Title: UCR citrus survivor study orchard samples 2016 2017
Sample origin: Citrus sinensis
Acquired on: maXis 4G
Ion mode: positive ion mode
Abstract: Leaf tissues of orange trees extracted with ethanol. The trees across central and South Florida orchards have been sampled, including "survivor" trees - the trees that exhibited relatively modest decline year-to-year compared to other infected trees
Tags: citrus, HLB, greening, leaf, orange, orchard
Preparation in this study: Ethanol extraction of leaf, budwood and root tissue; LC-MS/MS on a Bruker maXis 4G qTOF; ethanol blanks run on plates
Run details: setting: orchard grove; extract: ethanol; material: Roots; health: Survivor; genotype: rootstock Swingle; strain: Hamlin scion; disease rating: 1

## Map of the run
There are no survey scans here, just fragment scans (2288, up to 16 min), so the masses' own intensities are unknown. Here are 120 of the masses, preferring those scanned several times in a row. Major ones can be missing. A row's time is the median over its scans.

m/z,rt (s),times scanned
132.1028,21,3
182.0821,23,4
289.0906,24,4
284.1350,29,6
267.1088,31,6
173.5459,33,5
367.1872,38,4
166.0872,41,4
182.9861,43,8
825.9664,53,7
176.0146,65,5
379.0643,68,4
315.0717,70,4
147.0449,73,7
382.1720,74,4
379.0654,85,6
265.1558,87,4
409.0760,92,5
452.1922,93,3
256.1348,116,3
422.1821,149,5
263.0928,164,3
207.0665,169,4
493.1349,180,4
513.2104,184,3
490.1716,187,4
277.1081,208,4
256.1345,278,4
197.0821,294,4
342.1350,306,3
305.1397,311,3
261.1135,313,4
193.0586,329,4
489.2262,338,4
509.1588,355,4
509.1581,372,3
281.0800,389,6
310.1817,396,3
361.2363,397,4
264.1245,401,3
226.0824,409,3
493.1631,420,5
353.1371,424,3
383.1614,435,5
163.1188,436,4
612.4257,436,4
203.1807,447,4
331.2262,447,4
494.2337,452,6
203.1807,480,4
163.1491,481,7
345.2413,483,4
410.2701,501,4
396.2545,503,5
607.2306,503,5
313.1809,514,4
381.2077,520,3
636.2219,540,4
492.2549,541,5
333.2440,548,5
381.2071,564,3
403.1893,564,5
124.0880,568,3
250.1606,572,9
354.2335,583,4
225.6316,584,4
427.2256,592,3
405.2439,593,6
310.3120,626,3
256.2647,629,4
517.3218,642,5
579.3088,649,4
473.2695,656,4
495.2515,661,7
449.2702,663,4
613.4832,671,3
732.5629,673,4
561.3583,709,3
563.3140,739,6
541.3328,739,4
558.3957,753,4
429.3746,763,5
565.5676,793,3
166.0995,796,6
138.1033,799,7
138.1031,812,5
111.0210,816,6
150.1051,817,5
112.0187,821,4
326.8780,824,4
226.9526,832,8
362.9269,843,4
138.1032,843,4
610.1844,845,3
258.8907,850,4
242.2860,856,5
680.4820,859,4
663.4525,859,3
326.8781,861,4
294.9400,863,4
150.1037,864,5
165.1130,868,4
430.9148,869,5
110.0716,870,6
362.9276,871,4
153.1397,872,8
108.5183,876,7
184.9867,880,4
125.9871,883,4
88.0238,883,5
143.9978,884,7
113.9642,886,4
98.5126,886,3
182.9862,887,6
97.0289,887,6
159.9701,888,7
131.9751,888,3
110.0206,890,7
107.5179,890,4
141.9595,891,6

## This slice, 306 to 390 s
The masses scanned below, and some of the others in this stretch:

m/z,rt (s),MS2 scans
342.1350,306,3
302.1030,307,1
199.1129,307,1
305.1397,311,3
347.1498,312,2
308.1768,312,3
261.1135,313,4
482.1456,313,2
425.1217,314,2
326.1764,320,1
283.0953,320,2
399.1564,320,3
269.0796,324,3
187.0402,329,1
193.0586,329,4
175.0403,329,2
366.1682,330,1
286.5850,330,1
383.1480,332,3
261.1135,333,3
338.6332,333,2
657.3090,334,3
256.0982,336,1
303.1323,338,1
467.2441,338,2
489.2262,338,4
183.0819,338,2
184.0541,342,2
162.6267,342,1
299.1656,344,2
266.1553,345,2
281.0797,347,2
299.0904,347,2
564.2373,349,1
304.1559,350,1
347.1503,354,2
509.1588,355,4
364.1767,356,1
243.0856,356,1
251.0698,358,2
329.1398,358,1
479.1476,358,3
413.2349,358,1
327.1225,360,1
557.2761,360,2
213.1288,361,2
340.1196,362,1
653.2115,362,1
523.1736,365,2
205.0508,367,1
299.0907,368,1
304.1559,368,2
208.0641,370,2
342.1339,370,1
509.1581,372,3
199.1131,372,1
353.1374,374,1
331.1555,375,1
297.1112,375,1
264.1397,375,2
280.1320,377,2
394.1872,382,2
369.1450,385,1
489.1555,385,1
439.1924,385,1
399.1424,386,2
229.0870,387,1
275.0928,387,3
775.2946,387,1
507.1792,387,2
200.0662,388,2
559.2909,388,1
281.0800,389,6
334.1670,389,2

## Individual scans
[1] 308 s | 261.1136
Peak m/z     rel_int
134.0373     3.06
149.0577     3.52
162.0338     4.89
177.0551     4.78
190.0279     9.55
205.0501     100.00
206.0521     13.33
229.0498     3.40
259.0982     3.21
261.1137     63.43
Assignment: Ion C15H17O4+, likely [M+H]+ of C15H16O4; structure open.
Fragment ions: 261.1137 precursor; 205.0501 C11H9O4+ loss of C4H8; 177.0551 C10H9O3+ loss of C5H8O

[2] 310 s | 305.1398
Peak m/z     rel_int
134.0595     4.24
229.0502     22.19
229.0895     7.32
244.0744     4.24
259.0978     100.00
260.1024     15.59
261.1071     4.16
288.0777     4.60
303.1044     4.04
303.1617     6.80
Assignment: Ion C17H21O5+, likely [M+H]+ of C17H20O5; structure open.
Fragment ions: 259.0978 C15H15O4+ loss of C2H6O

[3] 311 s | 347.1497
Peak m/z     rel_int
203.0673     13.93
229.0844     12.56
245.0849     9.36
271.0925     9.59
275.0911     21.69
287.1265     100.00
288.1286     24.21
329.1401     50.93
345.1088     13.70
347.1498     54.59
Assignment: Best ion formula, uncertain: C19H23O6+.
Fragment ions: 347.1498 precursor; 329.1401 C19H21O5+ loss of H2O; 287.1265 C17H19O4+ loss of C2H4O2; 275.0911 C15H15O5+ loss of C4H8O; 229.0844 C14H13O3+ loss of C5H10O3

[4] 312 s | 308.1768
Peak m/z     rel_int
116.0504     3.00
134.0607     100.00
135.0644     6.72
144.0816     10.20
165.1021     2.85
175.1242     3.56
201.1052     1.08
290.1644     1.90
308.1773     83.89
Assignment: [M+H]+ of C19H21N3O, probably Evodiamide, CNc1ccccc1C(=O)N(C)CCc1c[nH]c2ccccc12.
Fragment ions: 308.1773 precursor; 144.0816 C10H10N+ from *CCc1c[nH]c2ccccc12; 134.0607 C8H8NO+ from *C(=O)c1ccccc1NC
Candidates for C19H21N3O [M+H]+, with the chance of each: 74% Evodiamide, CNc1ccccc1C(=O)N(C)CCc1c[nH]c2ccccc12; 26% something else

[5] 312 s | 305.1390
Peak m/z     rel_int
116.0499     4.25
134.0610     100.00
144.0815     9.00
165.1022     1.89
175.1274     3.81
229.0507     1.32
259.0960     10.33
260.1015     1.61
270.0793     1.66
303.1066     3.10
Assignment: Best ion formula, uncertain: C17H21O5+. Much of the strong signal is not assigned to this ion.

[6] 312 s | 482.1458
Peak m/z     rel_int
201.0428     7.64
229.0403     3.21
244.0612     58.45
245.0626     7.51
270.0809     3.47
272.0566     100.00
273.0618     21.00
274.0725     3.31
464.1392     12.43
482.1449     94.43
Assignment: Ion C25H24NO9+, likely [M+H]+ of C25H23NO9; structure open.
Fragment ions: 482.1449 precursor; 272.0566 C14H10NO5+; 244.0612 C13H10NO4+

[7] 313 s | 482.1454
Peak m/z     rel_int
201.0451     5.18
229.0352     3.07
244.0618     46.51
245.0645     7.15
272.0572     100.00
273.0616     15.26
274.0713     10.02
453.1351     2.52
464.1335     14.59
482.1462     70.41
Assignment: Ion C25H24NO9+, likely [M+H]+ of C25H23NO9; structure open. Class: Benzodioxanes.
Fragment ions: 482.1462 precursor; 464.1335 C25H22NO8+ loss of H2O; 274.0713 C14H12NO5+; 272.0572 C14H10NO5+; 244.0618 C13H10NO4+

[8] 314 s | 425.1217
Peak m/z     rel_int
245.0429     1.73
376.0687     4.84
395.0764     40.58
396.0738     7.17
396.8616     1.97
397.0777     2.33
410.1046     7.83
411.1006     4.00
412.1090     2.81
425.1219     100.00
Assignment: Ion C21H22NaO8+, likely [M+Na]+ of C21H22O8; structure open. This scan alone may not settle the call.
Fragment ions: 425.1219 precursor; 395.0764 C19H16NaO8+ loss of C2H6

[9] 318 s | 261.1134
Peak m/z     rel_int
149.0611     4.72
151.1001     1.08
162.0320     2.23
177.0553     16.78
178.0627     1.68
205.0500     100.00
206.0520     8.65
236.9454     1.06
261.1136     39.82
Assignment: Ion C15H17O4+, likely [M+H]+ of C15H16O4; structure open.
Fragment ions: 261.1136 precursor; 205.0500 C11H9O4+ loss of C4H8; 177.0553 C10H9O3+ loss of C5H8O

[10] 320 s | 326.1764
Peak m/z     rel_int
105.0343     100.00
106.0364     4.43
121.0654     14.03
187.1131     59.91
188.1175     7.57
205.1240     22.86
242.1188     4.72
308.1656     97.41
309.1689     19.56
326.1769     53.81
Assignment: Ion C20H24NO3+, likely [M+H]+ of C20H23NO3; structure open.
Fragment ions: 326.1769 precursor; 308.1656 C20H22NO2+ loss of H2O; 242.1188 C15H16NO2+ loss of C5H8O; 187.1131 C13H15O+ loss of C7H9NO2; 121.0654 C8H9O+; 105.0343 C7H5O+

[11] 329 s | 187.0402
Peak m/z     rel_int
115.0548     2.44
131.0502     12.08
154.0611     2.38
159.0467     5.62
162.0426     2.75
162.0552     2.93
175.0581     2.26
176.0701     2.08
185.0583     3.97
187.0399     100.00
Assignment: Ion formula C11H7O3+; adduct and structure open. This scan alone may not settle the call.

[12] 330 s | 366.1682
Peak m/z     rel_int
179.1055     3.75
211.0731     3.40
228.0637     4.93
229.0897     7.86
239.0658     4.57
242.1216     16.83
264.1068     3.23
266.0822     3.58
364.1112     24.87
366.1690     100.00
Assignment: Ion formula C20H25NNaO4+; adduct and structure open. Another ion of the same compound would help confirm this.

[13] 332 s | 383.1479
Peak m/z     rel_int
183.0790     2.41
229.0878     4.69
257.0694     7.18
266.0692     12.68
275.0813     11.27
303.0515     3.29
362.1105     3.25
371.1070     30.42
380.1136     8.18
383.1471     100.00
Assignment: Best ion formula, uncertain: C20H24NaO6+. This scan alone may not settle the call.

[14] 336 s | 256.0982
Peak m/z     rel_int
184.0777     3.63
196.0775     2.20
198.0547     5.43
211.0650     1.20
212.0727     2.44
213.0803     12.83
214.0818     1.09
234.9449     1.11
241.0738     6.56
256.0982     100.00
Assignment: Ion formula C15H14NO3+; adduct and structure open. This scan alone may not settle the call.

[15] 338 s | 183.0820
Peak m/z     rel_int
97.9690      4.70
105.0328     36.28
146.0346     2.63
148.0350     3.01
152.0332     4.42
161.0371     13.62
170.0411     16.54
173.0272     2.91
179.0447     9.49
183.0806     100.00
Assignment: Ion formula C13H11O+; adduct and structure open. This scan alone may not settle the call.

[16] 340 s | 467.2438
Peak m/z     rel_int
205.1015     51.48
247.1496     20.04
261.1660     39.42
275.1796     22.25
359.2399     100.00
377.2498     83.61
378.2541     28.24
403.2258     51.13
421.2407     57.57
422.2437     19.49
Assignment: Best ion formula, uncertain: C28H35O6+.
Fragment ions: 403.2258 C27H31O3+ loss of CH2O2 + H2O; 377.2498 C26H33O2+ loss of C2H2O4; 275.1796 C21H23+ loss of C7H12O6; 247.1496 C19H19+; 205.1015 C16H13+

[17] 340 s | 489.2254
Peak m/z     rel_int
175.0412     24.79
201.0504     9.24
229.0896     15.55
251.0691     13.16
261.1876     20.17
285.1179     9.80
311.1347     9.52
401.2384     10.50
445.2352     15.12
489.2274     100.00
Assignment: Ion formula C28H34NaO6+; adduct and structure open. This scan alone may not settle the call.

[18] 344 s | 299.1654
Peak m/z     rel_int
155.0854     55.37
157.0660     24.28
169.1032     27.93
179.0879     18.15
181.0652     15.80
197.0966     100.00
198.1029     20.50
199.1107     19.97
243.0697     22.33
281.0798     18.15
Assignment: Best ion formula, uncertain: C19H23O3+.
Fragment ions: 199.1107 C14H15O+ loss of C5H8O2; 197.0966 C14H13O+ loss of C5H10O2; 181.0652 C13H9O+ loss of C6H14O2; 157.0660 C11H9O+ loss of C8H14O2; 155.0854 C12H11+ loss of C7H12O3

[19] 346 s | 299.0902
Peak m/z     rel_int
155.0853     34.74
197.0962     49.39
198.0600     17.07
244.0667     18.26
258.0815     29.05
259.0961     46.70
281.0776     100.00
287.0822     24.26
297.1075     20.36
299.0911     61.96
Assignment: Best ion formula, uncertain: C15H16NaO5+. This scan alone may not settle the call.
Fragment ions: 299.0911 precursor; 281.0776 C15H14NaO4+ loss of H2O; 259.0961 C15H15O4+ loss of HNaO; 197.0962 C14H13O+ loss of CH3NaO4; 155.0853 C12H11+ loss of C3H5NaO5
Candidates for C15H16O5 [M+Na]+, with the chance of each: 18% Lactucin, C=C1C(=O)OC2C3C(CO)=CC(=O)C3=C(C)CC(O)C12; 82% something else

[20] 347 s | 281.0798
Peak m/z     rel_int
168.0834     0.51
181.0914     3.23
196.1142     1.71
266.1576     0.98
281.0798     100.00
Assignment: Best ion formula, uncertain: C15H14NaO4+. This scan alone may not settle the call.

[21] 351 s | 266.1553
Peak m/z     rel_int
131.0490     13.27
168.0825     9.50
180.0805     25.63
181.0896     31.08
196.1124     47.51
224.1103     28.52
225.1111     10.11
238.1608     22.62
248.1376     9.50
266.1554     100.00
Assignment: Ion C18H20NO+, likely [M+H]+ of C18H19NO; structure open. This scan alone may not settle the call.
Fragment ions: 266.1554 precursor; 238.1608 C17H20N+ loss of CO; 196.1124 C14H14N+ loss of C4H6O; 180.0805 C13H10N+ loss of C5H10O; 131.0490 C9H7O+ loss of C9H13N
Candidates for C18H19NO [M+H]+, with the chance of each: 18% N-methyl-3-phenyl-N-(2-phenylethyl)prop-2-enamide, CN(CCc1ccccc1)C(=O)C=Cc1ccccc1; 82% something else

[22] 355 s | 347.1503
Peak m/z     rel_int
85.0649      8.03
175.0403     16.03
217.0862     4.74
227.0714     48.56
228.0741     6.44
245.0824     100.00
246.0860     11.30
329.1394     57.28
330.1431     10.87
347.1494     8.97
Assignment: Ion C19H23O6+, likely [M+H]+ of C19H22O6; structure open. Class: Coumarins and derivatives.
Fragment ions: 347.1494 precursor; 329.1394 C19H21O5+ loss of H2O; 245.0824 C14H13O4+ loss of C5H10O2; 227.0714 C14H11O3+ loss of C5H12O3; 217.0862 C13H13O3+ loss of C6H10O3; 175.0403 C10H7O3+ loss of C9H16O3; 85.0649 C5H9O+
Candidates for C19H22O6 [M+H]+, with the chance of each: 47% CC(C)CC(=O)OC1C(O)c2c(ccc3ccc(=O)oc23)OC1(C)C; 8% CCC(C)C(=O)OC1C(O)c2c(ccc3ccc(=O)oc23)OC1(C)C; 3% CC(C)CC(=O)OC1c2c(ccc3ccc(=O)oc23)OC(C)(C)C1O; 42% something else

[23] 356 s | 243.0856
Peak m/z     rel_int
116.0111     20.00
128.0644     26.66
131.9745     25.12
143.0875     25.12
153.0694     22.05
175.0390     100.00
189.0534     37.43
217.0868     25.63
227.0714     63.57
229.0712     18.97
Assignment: Mass differences fit 3 H2O to 189.0534.

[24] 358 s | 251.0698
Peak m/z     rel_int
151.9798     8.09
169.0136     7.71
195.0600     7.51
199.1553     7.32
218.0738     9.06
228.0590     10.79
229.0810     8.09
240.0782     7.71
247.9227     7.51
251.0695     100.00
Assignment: Best ion formula, uncertain: C14H12NaO3+. Another ion of the same compound would help confirm this.

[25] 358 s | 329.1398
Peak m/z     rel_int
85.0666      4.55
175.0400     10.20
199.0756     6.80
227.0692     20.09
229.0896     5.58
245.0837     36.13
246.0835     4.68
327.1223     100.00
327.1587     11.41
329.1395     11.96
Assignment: Appears at about the same time as scan 22, and the two masses fit one molecule, C19H22O6, as [M+H]+ there and [M+H-H2O]+ here. So this ion is probably C19H21O5+.

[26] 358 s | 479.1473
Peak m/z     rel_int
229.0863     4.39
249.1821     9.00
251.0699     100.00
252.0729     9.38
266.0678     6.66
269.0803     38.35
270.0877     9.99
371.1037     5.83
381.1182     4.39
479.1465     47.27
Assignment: Ion formula C28H24NaO6+; adduct and structure open. This scan alone may not settle the call.
Fragment ions: 479.1465 precursor; 251.0699 C16H11O3+; 229.0863 C14H13O3+

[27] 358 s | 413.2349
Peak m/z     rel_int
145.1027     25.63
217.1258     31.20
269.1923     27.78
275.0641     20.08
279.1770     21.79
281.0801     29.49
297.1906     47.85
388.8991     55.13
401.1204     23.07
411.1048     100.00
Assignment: Ion formula C25H33O5+; adduct and structure open. This scan alone may not settle the call. Much of the strong signal is not assigned to this ion.

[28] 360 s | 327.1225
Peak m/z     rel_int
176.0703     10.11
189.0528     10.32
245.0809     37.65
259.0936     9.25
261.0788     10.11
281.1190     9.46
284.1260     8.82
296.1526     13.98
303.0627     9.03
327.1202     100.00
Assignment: Best ion formula, uncertain: C19H19O5+.

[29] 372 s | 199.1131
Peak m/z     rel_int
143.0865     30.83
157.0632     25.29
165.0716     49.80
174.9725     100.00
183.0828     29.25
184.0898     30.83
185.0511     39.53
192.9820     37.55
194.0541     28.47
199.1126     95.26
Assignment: Ion formula C14H15O+; adduct and structure open. This scan alone may not settle the call. Much of the strong signal is not assigned to this ion.

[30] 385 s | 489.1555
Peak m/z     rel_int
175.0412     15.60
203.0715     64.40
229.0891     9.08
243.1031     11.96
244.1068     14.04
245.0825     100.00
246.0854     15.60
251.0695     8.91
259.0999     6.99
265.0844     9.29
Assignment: Ion formula C28H25O8+; adduct and structure open.
Fragment ions: 265.0844 C17H13O3+; 251.0695 C16H11O3+; 245.0825 C14H13O4+; 243.1031 C15H15O3+; 203.0715 C12H11O3+

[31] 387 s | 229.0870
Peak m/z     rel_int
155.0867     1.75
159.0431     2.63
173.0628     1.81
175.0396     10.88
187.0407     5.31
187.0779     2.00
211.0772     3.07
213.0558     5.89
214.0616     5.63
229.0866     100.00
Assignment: Ion formula C14H13O3+; adduct and structure open. Possibly formed in the source.
Fragment ions: 229.0866 precursor; 213.0558 C13H9O3+ loss of CH4; 175.0396 C10H7O3+ loss of C4H6; 159.0431 C10H7O2+ loss of C4H6O; 155.0867 C12H11+ loss of C2H2O3

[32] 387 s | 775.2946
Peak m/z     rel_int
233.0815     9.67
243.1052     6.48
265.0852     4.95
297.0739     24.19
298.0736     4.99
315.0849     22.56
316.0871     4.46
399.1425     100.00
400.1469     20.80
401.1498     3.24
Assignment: Ion formula C40H48NaO14+; adduct and structure open.
Fragment ions: 243.1052 C8H19O8+; 233.0815 C13H13O4+

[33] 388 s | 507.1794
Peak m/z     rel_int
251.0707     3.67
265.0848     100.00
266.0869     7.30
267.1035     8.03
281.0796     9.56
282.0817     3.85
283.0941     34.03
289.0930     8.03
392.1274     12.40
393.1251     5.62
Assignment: Best ion formula, uncertain: C30H28NaO6+.
Fragment ions: 267.1035 C17H15O3+

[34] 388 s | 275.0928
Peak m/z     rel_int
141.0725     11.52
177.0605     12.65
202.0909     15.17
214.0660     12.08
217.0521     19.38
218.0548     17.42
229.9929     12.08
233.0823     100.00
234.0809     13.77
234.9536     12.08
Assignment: Ion formula C15H15O5+; adduct and structure open. This scan alone may not settle the call.

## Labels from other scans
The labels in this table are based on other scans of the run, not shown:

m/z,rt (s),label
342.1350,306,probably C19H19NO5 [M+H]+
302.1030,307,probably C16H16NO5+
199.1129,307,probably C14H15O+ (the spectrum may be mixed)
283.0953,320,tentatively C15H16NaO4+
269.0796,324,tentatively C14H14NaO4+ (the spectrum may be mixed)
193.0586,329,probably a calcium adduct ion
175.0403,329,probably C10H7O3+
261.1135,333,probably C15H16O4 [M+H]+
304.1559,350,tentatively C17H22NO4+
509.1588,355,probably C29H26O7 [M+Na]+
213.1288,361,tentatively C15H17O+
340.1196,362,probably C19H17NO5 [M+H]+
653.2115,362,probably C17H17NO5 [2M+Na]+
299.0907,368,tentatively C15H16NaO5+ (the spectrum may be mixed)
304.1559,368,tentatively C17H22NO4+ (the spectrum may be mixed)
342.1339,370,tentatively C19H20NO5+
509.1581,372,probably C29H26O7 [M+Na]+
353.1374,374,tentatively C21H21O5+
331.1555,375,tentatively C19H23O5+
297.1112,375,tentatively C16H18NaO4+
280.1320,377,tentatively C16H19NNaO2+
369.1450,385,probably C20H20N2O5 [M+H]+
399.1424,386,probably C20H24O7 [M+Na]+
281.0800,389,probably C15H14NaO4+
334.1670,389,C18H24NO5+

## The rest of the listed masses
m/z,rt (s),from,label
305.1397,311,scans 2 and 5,probably C17H20O5 [M+H]+
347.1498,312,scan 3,tentatively C19H23O6+
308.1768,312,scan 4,"likely Evodiamide, C19H21N3O [M+H]+"
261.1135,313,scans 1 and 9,probably C15H16O4 [M+H]+
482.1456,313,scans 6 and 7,probably C25H23NO9 [M+H]+
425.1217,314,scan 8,probably C21H22O8 [M+Na]+
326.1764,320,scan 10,probably C20H23NO3 [M+H]+
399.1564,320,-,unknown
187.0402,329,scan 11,probably C11H7O3+
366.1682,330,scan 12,probably C20H25NNaO4+
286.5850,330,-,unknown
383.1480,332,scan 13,tentatively C20H24NaO6+
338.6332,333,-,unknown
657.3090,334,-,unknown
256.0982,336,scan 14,probably C15H14NO3+
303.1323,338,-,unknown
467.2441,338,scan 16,tentatively C28H35O6+
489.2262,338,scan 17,probably C28H34NaO6+
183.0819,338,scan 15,probably C13H11O+
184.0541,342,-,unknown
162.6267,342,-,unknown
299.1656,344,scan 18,tentatively C19H23O3+
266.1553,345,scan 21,probably C18H19NO [M+H]+
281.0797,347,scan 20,tentatively C15H14NaO4+
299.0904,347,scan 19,tentatively C15H16NaO5+
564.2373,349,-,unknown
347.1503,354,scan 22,probably C19H22O6 [M+H]+
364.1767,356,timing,probably [M+NH4]+ of the molecule that gives 347.1503 (C19H22O6)
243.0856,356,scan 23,unknown
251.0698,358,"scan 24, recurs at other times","tentatively C14H12NaO3+ (perhaps background, or a peak's tail)"
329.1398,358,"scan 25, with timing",probably [M+H-H2O]+ of the molecule that gives 347.1503 (C19H22O6)
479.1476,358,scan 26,probably C28H24NaO6+
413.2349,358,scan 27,probably C25H33O5+ (the spectrum may be mixed)
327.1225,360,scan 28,tentatively C19H19O5+
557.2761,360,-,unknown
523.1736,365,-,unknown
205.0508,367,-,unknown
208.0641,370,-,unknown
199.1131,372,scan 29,probably C14H15O+ (the spectrum may be mixed)
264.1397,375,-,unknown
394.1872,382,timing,probably [M+NH4]+ of the molecule that gives 399.1424 (C20H24O7)
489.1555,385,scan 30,C28H25O8+
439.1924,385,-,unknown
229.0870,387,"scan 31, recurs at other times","C14H13O3+ (perhaps background, or a peak's tail)"
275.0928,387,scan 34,probably C15H15O5+
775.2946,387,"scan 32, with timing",probably [2M+Na]+ of the molecule that gives 399.1424 (C20H24O7)
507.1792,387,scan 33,tentatively C30H28NaO6+
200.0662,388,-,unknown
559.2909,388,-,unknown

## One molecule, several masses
- At 354 s, 3 masses probably come from one molecule, C19H22O6: 347.1503 [M+H]+, 364.1767 [M+NH4]+ and 329.1398 [M+H-H2O]+.
- At 386 s, 3 masses probably come from one molecule, C20H24O7: 399.1424 [M+Na]+, 394.1872 [M+NH4]+ and 775.2946 [2M+Na]+.